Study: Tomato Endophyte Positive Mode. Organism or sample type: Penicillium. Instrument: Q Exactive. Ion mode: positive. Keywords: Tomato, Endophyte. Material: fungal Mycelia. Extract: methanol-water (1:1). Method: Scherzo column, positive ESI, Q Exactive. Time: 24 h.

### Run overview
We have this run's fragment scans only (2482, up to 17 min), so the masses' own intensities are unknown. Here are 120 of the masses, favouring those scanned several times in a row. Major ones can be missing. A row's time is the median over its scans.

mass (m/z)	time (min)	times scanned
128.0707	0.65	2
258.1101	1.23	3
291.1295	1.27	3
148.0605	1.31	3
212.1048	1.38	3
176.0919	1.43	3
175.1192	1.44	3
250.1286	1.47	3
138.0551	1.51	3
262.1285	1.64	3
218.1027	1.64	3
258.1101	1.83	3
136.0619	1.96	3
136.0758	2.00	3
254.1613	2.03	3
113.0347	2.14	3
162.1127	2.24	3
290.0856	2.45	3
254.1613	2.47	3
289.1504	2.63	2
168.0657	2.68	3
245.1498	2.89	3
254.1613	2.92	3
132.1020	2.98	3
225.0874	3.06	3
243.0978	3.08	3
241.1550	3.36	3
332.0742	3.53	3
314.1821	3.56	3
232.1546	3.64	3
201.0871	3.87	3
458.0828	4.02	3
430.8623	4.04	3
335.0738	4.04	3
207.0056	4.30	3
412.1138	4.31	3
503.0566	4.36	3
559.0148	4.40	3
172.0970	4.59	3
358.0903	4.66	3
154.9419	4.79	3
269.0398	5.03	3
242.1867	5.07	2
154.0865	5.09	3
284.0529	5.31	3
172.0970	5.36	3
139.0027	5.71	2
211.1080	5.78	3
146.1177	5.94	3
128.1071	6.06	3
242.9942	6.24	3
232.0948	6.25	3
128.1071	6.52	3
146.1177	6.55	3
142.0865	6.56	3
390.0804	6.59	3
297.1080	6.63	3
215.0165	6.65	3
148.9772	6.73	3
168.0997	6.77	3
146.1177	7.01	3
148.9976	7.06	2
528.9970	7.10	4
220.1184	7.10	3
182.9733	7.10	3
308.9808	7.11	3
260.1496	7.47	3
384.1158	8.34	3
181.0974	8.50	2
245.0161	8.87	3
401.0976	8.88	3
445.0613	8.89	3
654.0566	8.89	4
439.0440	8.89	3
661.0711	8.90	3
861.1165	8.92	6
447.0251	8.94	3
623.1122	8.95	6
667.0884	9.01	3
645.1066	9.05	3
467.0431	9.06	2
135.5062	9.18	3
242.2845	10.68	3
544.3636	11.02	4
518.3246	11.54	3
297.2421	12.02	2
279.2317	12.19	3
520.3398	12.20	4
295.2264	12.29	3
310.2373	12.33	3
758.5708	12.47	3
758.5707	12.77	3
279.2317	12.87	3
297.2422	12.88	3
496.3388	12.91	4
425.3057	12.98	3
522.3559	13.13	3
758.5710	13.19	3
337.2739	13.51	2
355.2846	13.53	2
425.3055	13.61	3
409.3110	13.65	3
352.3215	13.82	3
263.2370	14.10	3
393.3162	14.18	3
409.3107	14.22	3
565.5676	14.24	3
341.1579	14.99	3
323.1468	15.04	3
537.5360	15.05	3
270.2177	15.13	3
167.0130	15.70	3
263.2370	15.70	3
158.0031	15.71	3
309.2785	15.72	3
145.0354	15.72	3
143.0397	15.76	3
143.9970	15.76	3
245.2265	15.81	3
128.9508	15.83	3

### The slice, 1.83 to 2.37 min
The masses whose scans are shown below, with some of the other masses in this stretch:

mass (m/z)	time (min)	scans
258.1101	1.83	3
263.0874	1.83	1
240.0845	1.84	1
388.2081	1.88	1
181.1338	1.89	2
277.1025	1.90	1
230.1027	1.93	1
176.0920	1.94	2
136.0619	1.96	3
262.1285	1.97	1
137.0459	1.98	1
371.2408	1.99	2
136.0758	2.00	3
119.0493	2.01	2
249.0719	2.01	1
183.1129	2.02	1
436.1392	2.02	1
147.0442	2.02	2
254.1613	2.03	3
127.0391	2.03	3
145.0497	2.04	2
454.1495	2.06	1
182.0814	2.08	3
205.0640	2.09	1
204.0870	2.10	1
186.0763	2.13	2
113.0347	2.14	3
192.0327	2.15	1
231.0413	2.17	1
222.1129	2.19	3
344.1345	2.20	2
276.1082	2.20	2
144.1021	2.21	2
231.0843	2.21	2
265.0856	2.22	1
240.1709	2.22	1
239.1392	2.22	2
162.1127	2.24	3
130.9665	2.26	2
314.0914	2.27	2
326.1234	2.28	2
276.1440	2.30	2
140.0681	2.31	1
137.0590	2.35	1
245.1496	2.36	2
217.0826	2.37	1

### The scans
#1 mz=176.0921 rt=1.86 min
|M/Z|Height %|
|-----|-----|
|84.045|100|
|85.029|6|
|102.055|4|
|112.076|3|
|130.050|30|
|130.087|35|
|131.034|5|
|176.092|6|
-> [M+H]+ of C7H13NO4, probably Poly(gamma-ethyl L-glutamate), CCOC(=O)CCC(N)C(=O)O. Class: Carboxylic acids and derivatives.
Fragment ions:
m/z 176.092 C7H14NO4+ precursor
m/z 131.034 C5H7O4+ (C2H7N lost)
m/z 130.087 C6H12NO2+ (CH2O2 lost)
m/z 130.050 C5H8NO3+ (C2H6O lost)
m/z 85.029 C4H5O2+ (C3H9NO2 lost)
m/z 84.045 C4H6NO+ (C3H8O3 lost)
Possible structures for C7H13NO4 [M+H]+ (probability):
Poly(gamma-ethyl L-glutamate), CCOC(=O)CCC(N)C(=O)O: 77%
not listed: 23%

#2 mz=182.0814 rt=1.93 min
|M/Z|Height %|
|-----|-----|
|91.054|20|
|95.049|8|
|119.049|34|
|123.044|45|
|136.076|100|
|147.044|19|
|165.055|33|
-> [M+H]+ of Tyrosine (C9H11NO3); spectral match. NC(Cc1ccc(O)cc1)C(=O)O A positional isomer or stereoisomer could give the same spectrum. Belongs to Organic acids and derivatives / Carboxylic acids and derivatives.
Fragment ions:
m/z 165.055 C9H9O3+ (NH3 lost)
m/z 147.044 C9H7O2+ (H2O + NH3 lost)
m/z 136.076 C8H10NO+ (CH2O2 lost)
m/z 123.044 C7H7O2+ (C2H5NO lost)
m/z 119.049 C8H7O+ (CH5NO2 lost)
m/z 95.049 C6H7O+ (C3H5NO2 lost)
m/z 91.054 C7H7+ (C2H5NO3 lost)

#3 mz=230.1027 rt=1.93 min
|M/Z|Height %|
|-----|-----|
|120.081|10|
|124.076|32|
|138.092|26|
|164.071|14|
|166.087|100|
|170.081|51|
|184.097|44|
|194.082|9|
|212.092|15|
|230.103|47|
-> Ion formula C10H16NO5+; adduct and structure open. Class: Carboxylic acids and derivatives.
Fragment ions:
m/z 230.103 C10H16NO5+ precursor
m/z 212.092 C10H14NO4+ (H2O lost)
m/z 194.082 C10H12NO3+ (2 H2O lost)
m/z 184.097 C9H14NO3+ (CH2O2 lost)
m/z 170.081 C8H12NO3+ (C2H4O2 lost)
m/z 166.087 C9H12NO2+ (CH2O2 + H2O lost)
m/z 164.071 C9H10NO2+
m/z 138.092 C8H12NO+ (C2H4O4 lost)
m/z 124.076 C7H10NO+
m/z 120.081 C8H10N+

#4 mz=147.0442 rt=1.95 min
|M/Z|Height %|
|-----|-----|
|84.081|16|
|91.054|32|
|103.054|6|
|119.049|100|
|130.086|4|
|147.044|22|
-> Losses from the precursor: CO to 119.049. By mass alone: 103.054 C8H7+, 91.054 C7H7+, 84.081 C5H10N+. Possible markers: 91.054 (benzyl or tropylium), 84.081 (lysine or pipecolate immonium).

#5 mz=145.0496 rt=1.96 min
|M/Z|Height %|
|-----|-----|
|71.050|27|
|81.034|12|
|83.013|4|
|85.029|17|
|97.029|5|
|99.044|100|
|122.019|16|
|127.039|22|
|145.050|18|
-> Ion formula C6H9O4+; adduct and structure open.
Fragment ions:
m/z 145.050 C6H9O4+ precursor
m/z 127.039 C6H7O3+ (H2O lost)
m/z 99.044 C5H7O2+ (CH2O2 lost)
m/z 97.029 C5H5O2+ (CH4O2 lost)
m/z 85.029 C4H5O2+ (C2H4O2 lost)
m/z 83.013 C4H3O2+ (C2H6O2 lost)
m/z 81.034 C5H5O+ (CH2O2 + H2O lost)
m/z 71.050 C4H7O+ (C2H2O3 lost)

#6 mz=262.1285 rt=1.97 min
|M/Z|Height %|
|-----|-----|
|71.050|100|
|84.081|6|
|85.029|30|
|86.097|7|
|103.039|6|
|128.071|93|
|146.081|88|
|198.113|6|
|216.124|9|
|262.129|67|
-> Ion formula C11H20NO6+; adduct and structure open.
Fragment ions:
m/z 262.129 C11H20NO6+ precursor
m/z 216.124 C10H18NO4+ (CH2O2 lost)
m/z 198.113 C10H16NO3+ (CH2O2 + H2O lost)
m/z 146.081 C6H12NO3+
m/z 128.071 C6H10NO2+
m/z 103.039 C4H7O3+
m/z 86.097 C5H12N+
m/z 85.029 C4H5O2+
m/z 84.081 C5H10N+
m/z 71.050 C4H7O+

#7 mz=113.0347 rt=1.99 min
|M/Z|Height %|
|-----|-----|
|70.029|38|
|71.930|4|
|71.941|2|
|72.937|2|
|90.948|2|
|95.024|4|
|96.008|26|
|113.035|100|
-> [M+H]+ of Uracil (C4H4N2O2); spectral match. O=c1cc[nH]c(=O)[nH]1. Compound class: Diazines.
Fragment ions:
m/z 113.035 C4H5N2O2+ precursor
m/z 96.008 C4H2NO2+ (NH3 lost)
m/z 95.024 C4H3N2O+ (H2O lost)
m/z 70.029 C3H4NO+ (HNCO lost)

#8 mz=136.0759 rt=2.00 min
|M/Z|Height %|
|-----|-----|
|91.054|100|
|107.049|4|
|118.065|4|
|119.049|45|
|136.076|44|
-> Ion formula C8H10NO+; adduct and structure open.
Fragment ions:
m/z 136.076 C8H10NO+ precursor
m/z 119.049 C8H7O+ (NH3 lost)
m/z 91.054 C7H7+ (CH3NO lost)

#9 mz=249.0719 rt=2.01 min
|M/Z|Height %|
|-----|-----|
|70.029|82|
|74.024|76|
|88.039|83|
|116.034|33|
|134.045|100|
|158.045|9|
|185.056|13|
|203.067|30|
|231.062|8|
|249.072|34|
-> C8H12N2O7, [M+H]+: Aspartyl-Aspartate or an isomer (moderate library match). NC(CC(=O)O)C(=O)NC(CC(=O)O)C(=O)O. Compound class: Organic acids and derivatives > Carboxylic acids and derivatives.
Fragment ions:
m/z 249.072 C8H13N2O7+ precursor
m/z 231.062 C8H11N2O6+ (H2O lost)
m/z 203.067 C7H11N2O5+ (CH2O2 lost)
m/z 185.056 C7H9N2O4+ (CH2O2 + H2O lost)
m/z 158.045 C6H8NO4+ (C2H5NO3 lost)
m/z 134.045 C4H8NO4+
m/z 116.034 C4H6NO3+
m/z 88.039 C3H6NO2+
m/z 74.024 C2H4NO2+
m/z 70.029 C3H4NO+

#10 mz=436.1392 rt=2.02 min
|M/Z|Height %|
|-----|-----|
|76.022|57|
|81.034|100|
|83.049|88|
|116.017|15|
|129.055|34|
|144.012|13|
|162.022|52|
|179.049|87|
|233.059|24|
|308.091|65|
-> Tentative composition C16H26N3O9S+. Class: Carboxylic acids and derivatives.
Fragment ions:
m/z 308.091 C10H18N3O6S+
m/z 233.059 C8H13N2O4S+
m/z 162.022 C5H8NO3S+
m/z 144.012 C5H6NO2S+
m/z 129.055 C6H9O3+
m/z 116.017 C4H6NOS+
m/z 83.049 C5H7O+
m/z 81.034 C5H5O+
m/z 76.022 C2H6NS+

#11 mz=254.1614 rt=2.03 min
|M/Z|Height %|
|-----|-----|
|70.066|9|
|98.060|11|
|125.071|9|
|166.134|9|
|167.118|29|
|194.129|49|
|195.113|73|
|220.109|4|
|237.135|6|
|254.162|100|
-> Ion formula C11H20N5O2+; adduct and structure open. Class: Carboxylic acids and derivatives.
Fragment ions:
m/z 254.162 C11H20N5O2+ precursor
m/z 237.135 C11H17N4O2+ (NH3 lost)
m/z 195.113 C10H15N2O2+ (CH5N3 lost)
m/z 194.129 C10H16N3O+ (CH4N2O lost)
m/z 167.118 C9H15N2O+ (C2H5N3O lost)
m/z 166.134 C9H16N3+ (C2H4N2O2 lost)
m/z 125.071 C6H9N2O+
m/z 98.060 C5H8NO+
m/z 70.066 C4H8N+

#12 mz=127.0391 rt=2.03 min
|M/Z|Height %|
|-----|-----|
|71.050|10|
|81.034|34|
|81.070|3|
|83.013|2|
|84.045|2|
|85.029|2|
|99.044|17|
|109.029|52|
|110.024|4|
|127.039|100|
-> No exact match. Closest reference: a known compound, Cc1cc(O)c(C)o1 ([M+H]+ 113.0597), shifted by +13.9793 (+O -H2). That gives C6H6O3 ([M+H]+). Probably CH2 oxidized to a carbonyl; the site is not known. The scaffold is a hypothesis.
Fragment ions:
m/z 127.039 C6H7O3+ precursor
m/z 109.029 C6H5O2+ (H2O lost)
m/z 99.044 C5H7O2+ (CO lost)
m/z 85.029 C4H5O2+ (C2H2O lost)
m/z 83.013 C4H3O2+ (C2H4O lost)
m/z 81.034 C5H5O+ (CH2O2 lost)
m/z 71.050 C4H7O+ (C2O2 lost)

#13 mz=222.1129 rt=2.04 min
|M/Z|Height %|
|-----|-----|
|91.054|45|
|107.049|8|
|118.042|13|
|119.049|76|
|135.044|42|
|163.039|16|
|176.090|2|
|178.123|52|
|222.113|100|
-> Ion formula C12H16NO3+; adduct and structure open.
Fragment ions:
m/z 222.113 C12H16NO3+ precursor
m/z 178.123 C11H16NO+ (CO2 lost)
m/z 163.039 C9H7O3+ (C3H9N lost)
m/z 135.044 C8H7O2+ (C4H9NO lost)
m/z 119.049 C8H7O+
m/z 118.042 C8H6O+•
m/z 107.049 C7H7O+
m/z 91.054 C7H7+

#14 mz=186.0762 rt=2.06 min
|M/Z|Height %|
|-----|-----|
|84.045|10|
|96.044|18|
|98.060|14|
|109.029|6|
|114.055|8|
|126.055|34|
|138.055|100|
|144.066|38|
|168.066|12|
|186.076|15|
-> Ion formula C8H12NO4+; adduct and structure open. Class: Organooxygen compounds.
Fragment ions:
m/z 186.076 C8H12NO4+ precursor
m/z 168.066 C8H10NO3+ (H2O lost)
m/z 144.066 C6H10NO3+ (C2H2O lost)
m/z 138.055 C7H8NO2+ (CH4O2 lost)
m/z 126.055 C6H8NO2+ (C2H4O2 lost)
m/z 114.055 C5H8NO2+ (C3H4O2 lost)
m/z 109.029 C6H5O2+ (C2H7NO2 lost)
m/z 98.060 C5H8NO+ (C3H4O3 lost)
m/z 96.044 C5H6NO+ (C3H6O3 lost)
m/z 84.045 C4H6NO+

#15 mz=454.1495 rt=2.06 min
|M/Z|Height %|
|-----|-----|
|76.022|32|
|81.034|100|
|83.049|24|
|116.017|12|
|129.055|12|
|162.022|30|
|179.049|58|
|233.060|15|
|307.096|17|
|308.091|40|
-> Likely formula C16H27N3O10S ([M+H]+, ion C16H28N3O10S+). Class: Carboxylic acids and derivatives.
Fragment ions:
m/z 308.091 C10H18N3O6S+
m/z 307.096 C11H19N2O6S+
m/z 162.022 C5H8NO3S+
m/z 129.055 C6H9O3+
m/z 116.017 C4H6NOS+
m/z 83.049 C5H7O+
m/z 81.034 C5H5O+
m/z 76.022 C2H6NS+

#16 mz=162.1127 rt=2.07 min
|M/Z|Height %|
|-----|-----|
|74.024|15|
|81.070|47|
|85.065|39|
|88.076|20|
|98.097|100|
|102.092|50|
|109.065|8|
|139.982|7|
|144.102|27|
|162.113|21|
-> Ion formula C7H16NO3+; adduct and structure open.
Fragment ions:
m/z 162.113 C7H16NO3+ precursor
m/z 144.102 C7H14NO2+ (H2O lost)
m/z 109.065 C7H9O+ (2 H2O + NH3 lost)
m/z 102.092 C5H12NO+ (C2H4O2 lost)
m/z 98.097 C6H12N+ (CH2O2 + H2O lost)
m/z 88.076 C4H10NO+ (C3H6O2 lost)
m/z 85.065 C5H9O+ (C2H7NO2 lost)
m/z 81.070 C6H9+
m/z 74.024 C2H4NO2+ (C5H12O lost)

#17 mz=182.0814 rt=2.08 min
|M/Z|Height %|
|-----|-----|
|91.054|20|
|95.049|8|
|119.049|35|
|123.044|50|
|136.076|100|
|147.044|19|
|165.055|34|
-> Ion formula C9H12NO3+; adduct and structure open. Class: Carboxylic acids and derivatives.
Fragment ions:
m/z 165.055 C9H9O3+ (NH3 lost)
m/z 147.044 C9H7O2+ (H2O + NH3 lost)
m/z 136.076 C8H10NO+ (CH2O2 lost)
m/z 123.044 C7H7O2+ (C2H5NO lost)
m/z 119.049 C8H7O+ (CH5NO2 lost)
m/z 95.049 C6H7O+ (C3H5NO2 lost)
m/z 91.054 C7H7+ (C2H5NO3 lost)

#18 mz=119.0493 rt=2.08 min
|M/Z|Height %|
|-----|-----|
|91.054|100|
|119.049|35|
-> Ion formula C8H7O+; adduct and structure open.
Fragment ions:
m/z 119.049 C8H7O+ precursor
m/z 91.054 C7H7+ (CO lost)
Possible structures for C8H8O2 [M+H-H2O]+ (probability):
Phenylacetic acid, O=C(O)Cc1ccccc1: 25%
not listed: 75%

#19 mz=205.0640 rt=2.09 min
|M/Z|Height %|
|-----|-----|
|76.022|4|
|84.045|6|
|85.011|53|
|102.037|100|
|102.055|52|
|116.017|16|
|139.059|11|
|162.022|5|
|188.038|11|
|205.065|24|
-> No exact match. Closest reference: Cys-gly, NC(CS)C(O)=NCC(=O)O ([M+H]+ 179.0485), shifted by +26.0157 (+C2H2). That gives C7H12N2O3S ([M+H]+). The scaffold is a hypothesis.
Fragment ions:
m/z 205.065 C7H13N2O3S+ precursor
m/z 188.038 C7H10NO3S+ (NH3 lost)
m/z 162.022 C5H8NO3S+ (C2H5N lost)
m/z 116.017 C4H6NOS+ (C3H7NO2 lost)
m/z 102.055 C4H8NO2+
m/z 102.037 C4H8NS+
m/z 85.011 C4H5S+
m/z 76.022 C2H6NS+

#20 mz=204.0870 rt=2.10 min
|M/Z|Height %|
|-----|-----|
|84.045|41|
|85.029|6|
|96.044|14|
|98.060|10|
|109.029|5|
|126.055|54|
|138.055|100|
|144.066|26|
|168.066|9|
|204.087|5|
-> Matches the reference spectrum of N-acetylglucosamine. Formula C8H15NO6, ion [M+H-H2O]+, structure CC(=O)NC1C(O)OC(CO)C(O)C1O. Ambiguous: N-Acetyl-D-Mannosamine (CC(O)=NC(C=O)C(O)C(O)C(O)CO) fits too. (Organic oxygen compounds / Organooxygen compounds).
Fragment ions:
m/z 204.087 C8H14NO5+ precursor
m/z 168.066 C8H10NO3+ (2 H2O lost)
m/z 144.066 C6H10NO3+ (C2H4O2 lost)
m/z 138.055 C7H8NO2+
m/z 126.055 C6H8NO2+ (C2H6O3 lost)
m/z 109.029 C6H5O2+
m/z 98.060 C5H8NO+
m/z 96.044 C5H6NO+
m/z 84.045 C4H6NO+

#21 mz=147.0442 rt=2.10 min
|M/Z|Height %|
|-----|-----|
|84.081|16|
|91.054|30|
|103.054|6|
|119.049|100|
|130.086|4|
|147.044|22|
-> Losses from the precursor: CO to 119.049. By mass alone: 103.054 C8H7+, 91.054 C7H7+, 84.081 C5H10N+. Possible markers: 91.054 (benzyl or tropylium), 84.081 (lysine or pipecolate immonium).

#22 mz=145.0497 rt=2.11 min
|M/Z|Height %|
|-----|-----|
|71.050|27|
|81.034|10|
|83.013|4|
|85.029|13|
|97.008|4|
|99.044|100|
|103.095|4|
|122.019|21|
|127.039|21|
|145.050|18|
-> Ion formula C6H9O4+; adduct and structure open.
Fragment ions:
m/z 145.050 C6H9O4+ precursor
m/z 127.039 C6H7O3+ (H2O lost)
m/z 99.044 C5H7O2+ (CH2O2 lost)
m/z 85.029 C4H5O2+ (C2H4O2 lost)
m/z 81.034 C5H5O+ (CH2O2 + H2O lost)
m/z 71.050 C4H7O+ (C2H2O3 lost)

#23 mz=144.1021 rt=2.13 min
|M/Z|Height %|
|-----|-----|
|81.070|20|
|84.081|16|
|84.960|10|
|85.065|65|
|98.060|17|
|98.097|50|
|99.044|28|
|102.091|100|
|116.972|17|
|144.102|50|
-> Ion formula C7H14NO2+; adduct and structure open.
Fragment ions:
m/z 144.102 C7H14NO2+ precursor
m/z 102.091 C5H12NO+ (C2H2O lost)
m/z 99.044 C5H7O2+ (C2H7N lost)
m/z 98.097 C6H12N+ (CH2O2 lost)
m/z 98.060 C5H8NO+ (C2H6O lost)
m/z 85.065 C5H9O+ (C2H5NO lost)
m/z 84.081 C5H10N+ (C2H4O2 lost)
m/z 81.070 C6H9+ (CH5NO2 lost)

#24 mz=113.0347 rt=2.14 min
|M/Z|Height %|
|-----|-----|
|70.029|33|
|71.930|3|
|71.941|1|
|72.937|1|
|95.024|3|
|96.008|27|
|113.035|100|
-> Uracil, C4H4N2O2, [M+H]+, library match (level 2). SMILES O=c1cc[nH]c(=O)[nH]1. Compound class: Organoheterocyclic compounds / Diazines.
Fragment ions:
m/z 113.035 C4H5N2O2+ precursor
m/z 96.008 C4H2NO2+ (NH3 lost)
m/z 95.024 C4H3N2O+ (H2O lost)
m/z 70.029 C3H4NO+ (HNCO lost)

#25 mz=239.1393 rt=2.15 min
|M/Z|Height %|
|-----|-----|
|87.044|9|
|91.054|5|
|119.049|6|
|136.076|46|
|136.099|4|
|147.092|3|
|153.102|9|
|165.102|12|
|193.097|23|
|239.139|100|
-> Ion formula C12H19N2O3+; adduct and structure open.
Fragment ions:
m/z 239.139 C12H19N2O3+ precursor
m/z 193.097 C10H13N2O2+ (C2H6O lost)
m/z 165.102 C9H13N2O+ (C3H6O2 lost)
m/z 153.102 C8H13N2O+ (C4H6O2 lost)
m/z 147.092 C9H11N2+ (C3H8O3 lost)
m/z 136.076 C8H10NO+
m/z 119.049 C8H7O+
m/z 91.054 C7H7+
m/z 87.044 C4H7O2+

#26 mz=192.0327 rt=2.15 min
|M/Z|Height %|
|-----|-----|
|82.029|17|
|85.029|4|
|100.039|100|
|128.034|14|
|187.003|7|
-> Ion formula C6H10NO4S+; adduct and structure open.
Fragment ions:
m/z 128.034 C5H6NO3+ (CH4OS lost)
m/z 100.039 C4H6NO2+ (C2H4O2S lost)
m/z 82.029 C4H4NO+

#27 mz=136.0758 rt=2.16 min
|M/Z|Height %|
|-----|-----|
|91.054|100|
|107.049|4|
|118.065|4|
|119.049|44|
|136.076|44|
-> Ion formula C8H10NO+; adduct and structure open.
Fragment ions:
m/z 136.076 C8H10NO+ precursor
m/z 119.049 C8H7O+ (NH3 lost)
m/z 118.065 C8H8N+ (H2O lost)
m/z 91.054 C7H7+ (CH3NO lost)

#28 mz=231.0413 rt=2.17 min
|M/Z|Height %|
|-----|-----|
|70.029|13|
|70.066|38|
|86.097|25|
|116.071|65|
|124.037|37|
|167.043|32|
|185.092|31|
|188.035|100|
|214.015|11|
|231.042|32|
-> Likely formula C6H12N2O4S ([M+Na]+, ion C6H12N2NaO4S+). Class: Carboxylic acids and derivatives.
Fragment ions:
m/z 231.042 C6H12N2NaO4S+ precursor
m/z 214.015 C6H9NNaO4S+ (NH3 lost)
m/z 188.035 C5H11NNaO3S+ (HNCO lost)
m/z 167.043 C5H8N2NaO3+ (CH4OS lost)
m/z 124.037 C4H7NNaO2+
m/z 116.071 C5H10NO2+
m/z 86.097 C5H12N+
m/z 70.066 C4H8N+
m/z 70.029 C3H4NO+
Possible structures for C6H12N2O4S [M+Na]+ (probability):
CS(=O)CCC(NC(N)=O)C(=O)O (in silico): 14%
not listed: 86%

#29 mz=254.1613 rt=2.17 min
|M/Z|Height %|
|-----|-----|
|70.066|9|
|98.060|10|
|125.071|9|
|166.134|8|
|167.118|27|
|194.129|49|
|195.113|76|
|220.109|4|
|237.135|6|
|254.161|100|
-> Ion formula C11H20N5O2+; adduct and structure open. Class: Carboxylic acids and derivatives.
Fragment ions:
m/z 254.161 C11H20N5O2+ precursor
m/z 237.135 C11H17N4O2+ (NH3 lost)
m/z 195.113 C10H15N2O2+ (CH5N3 lost)
m/z 194.129 C10H16N3O+ (CH4N2O lost)
m/z 167.118 C9H15N2O+ (C2H5N3O lost)
m/z 166.134 C9H16N3+ (C2H4N2O2 lost)
m/z 125.071 C6H9N2O+
m/z 98.060 C5H8NO+
m/z 70.066 C4H8N+

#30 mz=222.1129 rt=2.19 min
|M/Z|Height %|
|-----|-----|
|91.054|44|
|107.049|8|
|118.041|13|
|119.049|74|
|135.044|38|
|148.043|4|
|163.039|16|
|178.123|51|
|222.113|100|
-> Ion formula C12H16NO3+; adduct and structure open.
Fragment ions:
m/z 222.113 C12H16NO3+ precursor
m/z 178.123 C11H16NO+ (CO2 lost)
m/z 163.039 C9H7O3+ (C3H9N lost)
m/z 135.044 C8H7O2+ (C4H9NO lost)
m/z 119.049 C8H7O+
m/z 118.041 C8H6O+•
m/z 107.049 C7H7O+
m/z 91.054 C7H7+

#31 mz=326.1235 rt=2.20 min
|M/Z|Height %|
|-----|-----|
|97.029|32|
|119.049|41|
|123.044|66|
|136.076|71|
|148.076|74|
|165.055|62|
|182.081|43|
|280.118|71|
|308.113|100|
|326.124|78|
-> [M+H-H2O]+ of C15H21NO8; probably N-Fructosyl tyrosine, O=C(O)C(Cc1ccc(O)cc1)NCC1(O)OC(CO)C(O)C1O or a near isomer. Class: Carboxylic acids and derivatives.
Fragment ions:
m/z 326.124 C15H20NO7+ precursor
m/z 308.113 C15H18NO6+ (H2O lost)
m/z 280.118 C14H18NO5+ (CH2O2 lost)
m/z 182.081 C9H12NO3+
m/z 165.055 C9H9O3+
m/z 148.076 C9H10NO+
m/z 136.076 C8H10NO+
m/z 123.044 C7H7O2+
m/z 119.049 C8H7O+
m/z 97.029 C5H5O2+
Possible structures for C15H21NO8 [M+H-H2O]+ (probability):
N-Fructosyl tyrosine, O=C(O)C(Cc1ccc(O)cc1)NCC1(O)OC(CO)C(O)C1O: 25%
N-(1-deoxy-fructopyranos-1-yl)-tyrosine betaine, O=C(O)C(Cc1ccc(O)cc1)NCC1(O)OCC(O)C(O)C1O: 12%
O=C(O)C(Cc1ccc(O)cc1)NCC(=O)C(O)C(O)C(O)CO: 8%
O=C(O)C(Cc1ccc(O)cc1)NC1(CO)OC(CO)C(O)C1O: 7%
not listed: 48%

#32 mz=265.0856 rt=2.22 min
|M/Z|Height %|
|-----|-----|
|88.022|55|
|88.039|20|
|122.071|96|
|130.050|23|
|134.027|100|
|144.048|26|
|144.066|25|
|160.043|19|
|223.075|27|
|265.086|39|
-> Likely formula C9H16N2O5S ([M+H]+, ion C9H17N2O5S+). Class: Carboxylic acids and derivatives.
Fragment ions:
m/z 265.086 C9H17N2O5S+ precursor
m/z 223.075 C7H15N2O4S+ (C2H2O lost)
m/z 160.043 C6H10NO2S+
m/z 144.066 C6H10NO3+
m/z 144.048 C6H10NOS+
m/z 134.027 C4H8NO2S+
m/z 130.050 C5H8NO3+
m/z 88.039 C3H6NO2+
m/z 88.022 C3H6NS+

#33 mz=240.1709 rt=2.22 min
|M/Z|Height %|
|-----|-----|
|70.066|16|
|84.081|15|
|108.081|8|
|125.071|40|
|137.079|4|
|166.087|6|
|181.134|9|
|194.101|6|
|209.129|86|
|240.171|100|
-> Likely formula C12H21N3O2 ([M+H]+, ion C12H22N3O2+). Class: Carboxylic acids and derivatives.
Fragment ions:
m/z 240.171 C12H22N3O2+ precursor
m/z 209.129 C11H17N2O2+ (CH5N lost)
m/z 181.134 C10H17N2O+ (C2H5NO lost)
m/z 166.087 C9H12NO2+ (C3H10N2 lost)
m/z 125.071 C6H9N2O+
m/z 108.081 C7H10N+
m/z 84.081 C5H10N+
m/z 70.066 C4H8N+

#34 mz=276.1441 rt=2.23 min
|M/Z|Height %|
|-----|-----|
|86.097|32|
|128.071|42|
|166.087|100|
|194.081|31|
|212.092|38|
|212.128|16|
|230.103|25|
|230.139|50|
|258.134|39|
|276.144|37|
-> Ion formula C12H22NO6+; adduct and structure open. Class: Carboxylic acids and derivatives.
Fragment ions:
m/z 276.144 C12H22NO6+ precursor
m/z 258.134 C12H20NO5+ (H2O lost)
m/z 230.139 C11H20NO4+ (CH2O2 lost)
m/z 230.103 C10H16NO5+ (C2H6O lost)
m/z 212.128 C11H18NO3+ (CH2O2 + H2O lost)
m/z 212.092 C10H14NO4+
m/z 194.081 C10H12NO3+
m/z 166.087 C9H12NO2+
m/z 128.071 C6H10NO2+
m/z 86.097 C5H12N+

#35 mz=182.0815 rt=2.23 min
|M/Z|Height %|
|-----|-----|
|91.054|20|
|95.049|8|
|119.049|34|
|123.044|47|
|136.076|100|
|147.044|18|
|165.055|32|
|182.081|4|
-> Ion formula C9H12NO3+; adduct and structure open. Class: Carboxylic acids and derivatives.
Fragment ions:
m/z 182.081 C9H12NO3+ precursor
m/z 165.055 C9H9O3+ (NH3 lost)
m/z 147.044 C9H7O2+ (H2O + NH3 lost)
m/z 136.076 C8H10NO+ (CH2O2 lost)
m/z 123.044 C7H7O2+ (C2H5NO lost)
m/z 119.049 C8H7O+ (CH5NO2 lost)
m/z 95.049 C6H7O+ (C3H5NO2 lost)
m/z 91.054 C7H7+ (C2H5NO3 lost)

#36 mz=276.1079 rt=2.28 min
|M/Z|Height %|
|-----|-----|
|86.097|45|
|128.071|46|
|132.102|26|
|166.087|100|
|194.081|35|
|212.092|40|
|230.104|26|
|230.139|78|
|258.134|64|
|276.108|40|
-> Likely formula C11H17NO7 ([M+H]+, ion C11H18NO7+). Class: Carboxylic acids and derivatives.
Fragment ions:
m/z 276.108 C11H18NO7+ precursor
m/z 230.104 C10H16NO5+ (CH2O2 lost)
m/z 212.092 C10H14NO4+ (CH2O2 + H2O lost)
m/z 194.081 C10H12NO3+
m/z 166.087 C9H12NO2+
m/z 132.102 C6H14NO2+
m/z 128.071 C6H10NO2+
m/z 86.097 C5H12N+
Possible structures for C11H17NO7 [M+H]+ (probability):
O=C(O)CCCC(C(=O)O)N1CC(O)CC1C(=O)O: 9%
CC(=O)CCC(NC(CCC(=O)O)C(=O)O)C(=O)O (in silico): 6%
not listed: 85%

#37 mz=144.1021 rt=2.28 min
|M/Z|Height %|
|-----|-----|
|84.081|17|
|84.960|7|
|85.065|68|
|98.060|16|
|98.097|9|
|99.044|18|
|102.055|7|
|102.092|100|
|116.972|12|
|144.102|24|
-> Ion formula C7H14NO2+; adduct and structure open.
Fragment ions:
m/z 144.102 C7H14NO2+ precursor
m/z 102.092 C5H12NO+ (C2H2O lost)
m/z 102.055 C4H8NO2+ (C3H6 lost)
m/z 99.044 C5H7O2+ (C2H7N lost)
m/z 98.097 C6H12N+ (CH2O2 lost)
m/z 98.060 C5H8NO+ (C2H6O lost)
m/z 85.065 C5H9O+ (C2H5NO lost)
m/z 84.081 C5H10N+ (C2H4O2 lost)

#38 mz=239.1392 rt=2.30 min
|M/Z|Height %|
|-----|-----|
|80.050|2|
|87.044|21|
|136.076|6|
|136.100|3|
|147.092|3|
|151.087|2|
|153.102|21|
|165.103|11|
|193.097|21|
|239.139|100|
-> Ion formula C12H19N2O3+; adduct and structure open.
Fragment ions:
m/z 239.139 C12H19N2O3+ precursor
m/z 193.097 C10H13N2O2+ (C2H6O lost)
m/z 165.103 C9H13N2O+ (C3H6O2 lost)
m/z 153.102 C8H13N2O+ (C4H6O2 lost)
m/z 151.087 C8H11N2O+ (C4H8O2 lost)
m/z 147.092 C9H11N2+ (C3H8O3 lost)
m/z 136.100 C8H12N2+•
m/z 136.076 C8H10NO+
m/z 87.044 C4H7O2+
m/z 80.050 C5H6N+

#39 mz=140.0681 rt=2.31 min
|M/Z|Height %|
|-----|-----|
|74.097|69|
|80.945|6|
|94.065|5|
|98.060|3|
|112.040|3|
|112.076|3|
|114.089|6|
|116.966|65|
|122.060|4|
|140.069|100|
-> Reads as inorganic or metal-containing ion. A better scan would help confirm this.

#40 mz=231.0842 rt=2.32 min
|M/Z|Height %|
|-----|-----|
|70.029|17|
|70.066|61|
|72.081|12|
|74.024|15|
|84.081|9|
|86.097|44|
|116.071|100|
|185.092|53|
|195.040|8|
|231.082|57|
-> By mass alone: 84.081 C5H10N+, 74.024 C2H4NO2+, 72.081 C4H10N+, 70.066 C4H8N+, 70.029 C3H4NO+. Possible markers: 70.066 (proline immonium).

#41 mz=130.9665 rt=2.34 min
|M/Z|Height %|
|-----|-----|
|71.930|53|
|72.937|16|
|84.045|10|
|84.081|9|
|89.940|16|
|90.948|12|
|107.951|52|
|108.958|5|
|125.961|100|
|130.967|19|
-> Reads as inorganic or metal-containing ion.

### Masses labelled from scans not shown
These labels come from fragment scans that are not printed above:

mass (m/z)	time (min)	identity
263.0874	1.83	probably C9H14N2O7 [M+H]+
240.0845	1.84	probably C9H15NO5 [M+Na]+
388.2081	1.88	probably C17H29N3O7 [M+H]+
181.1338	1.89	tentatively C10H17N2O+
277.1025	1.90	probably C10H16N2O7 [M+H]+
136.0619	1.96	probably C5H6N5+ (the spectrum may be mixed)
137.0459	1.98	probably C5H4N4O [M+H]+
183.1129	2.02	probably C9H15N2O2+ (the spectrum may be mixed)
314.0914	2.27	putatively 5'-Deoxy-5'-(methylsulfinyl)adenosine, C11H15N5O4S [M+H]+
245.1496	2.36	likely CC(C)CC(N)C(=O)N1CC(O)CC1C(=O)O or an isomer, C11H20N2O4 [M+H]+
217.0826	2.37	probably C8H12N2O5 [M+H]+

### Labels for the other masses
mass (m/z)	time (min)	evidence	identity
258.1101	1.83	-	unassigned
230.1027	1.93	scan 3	C10H16NO5+
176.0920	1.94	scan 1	likely Poly(gamma-ethyl L-glutamate), C7H13NO4 [M+H]+
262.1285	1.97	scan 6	C11H20NO6+
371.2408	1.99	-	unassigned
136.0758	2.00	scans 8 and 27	C8H10NO+
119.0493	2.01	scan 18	C8H7O+
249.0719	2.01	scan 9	tentatively Aspartyl-Aspartate or an isomer, C8H12N2O7 [M+H]+
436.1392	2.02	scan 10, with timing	probably [M+H-H2O]+ of the molecule that gives 454.1495 (C16H27N3O10S)
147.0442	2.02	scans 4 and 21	unassigned
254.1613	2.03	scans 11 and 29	C11H20N5O2+
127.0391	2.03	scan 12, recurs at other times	probably C6H6O3 [M+H]+ (perhaps background, or a peak's tail)
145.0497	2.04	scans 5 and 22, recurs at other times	C6H9O4+ (perhaps background, or a peak's tail)
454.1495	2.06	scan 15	probably C16H27N3O10S [M+H]+
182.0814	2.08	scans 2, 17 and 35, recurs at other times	putatively Tyrosine, C9H11NO3 [M+H]+ (perhaps background, or a peak's tail)
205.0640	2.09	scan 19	probably C7H12N2O3S [M+H]+
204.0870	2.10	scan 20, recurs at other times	putatively N-acetylglucosamine or an isomer, C8H15NO6 [M+H-H2O]+ (perhaps background, or a peak's tail)
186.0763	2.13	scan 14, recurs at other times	C8H12NO4+ (perhaps background, or a peak's tail)
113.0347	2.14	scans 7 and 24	putatively Uracil, C4H4N2O2 [M+H]+
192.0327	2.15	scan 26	C6H10NO4S+
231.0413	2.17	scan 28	probably C6H12N2O4S [M+Na]+
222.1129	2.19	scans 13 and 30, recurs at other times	C12H16NO3+ (perhaps background, or a peak's tail)
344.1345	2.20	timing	probably [M+H]+ of the molecule that gives 326.1234 (likely N-Fructosyl tyrosine or an isomer)
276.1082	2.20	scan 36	probably C11H17NO7 [M+H]+
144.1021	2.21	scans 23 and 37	C7H14NO2+
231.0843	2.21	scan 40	unassigned
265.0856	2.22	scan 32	probably C9H16N2O5S [M+H]+
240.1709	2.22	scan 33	probably C12H21N3O2 [M+H]+
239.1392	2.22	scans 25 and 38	C12H19N2O3+
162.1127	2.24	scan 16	C7H16NO3+
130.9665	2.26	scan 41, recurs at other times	probably an inorganic or metal-containing ion (perhaps background, or a peak's tail)
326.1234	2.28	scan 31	likely N-Fructosyl tyrosine or an isomer, C15H21NO8 [M+H-H2O]+
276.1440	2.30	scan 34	C12H22NO6+
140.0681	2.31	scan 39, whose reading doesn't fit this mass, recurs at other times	unassigned (perhaps background, or a peak's tail)
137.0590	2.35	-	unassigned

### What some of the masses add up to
- At 2.06 min, 2 masses probably come from one molecule, C16H27N3O10S: 454.1495 [M+H]+ and 436.1392 [M+H-H2O]+.
- At 2.28 min, 2 masses probably come from one molecule, likely N-Fructosyl tyrosine or an isomer (C15H21NO8): 326.1234 [M+H-H2O]+ and 344.1345 [M+H]+.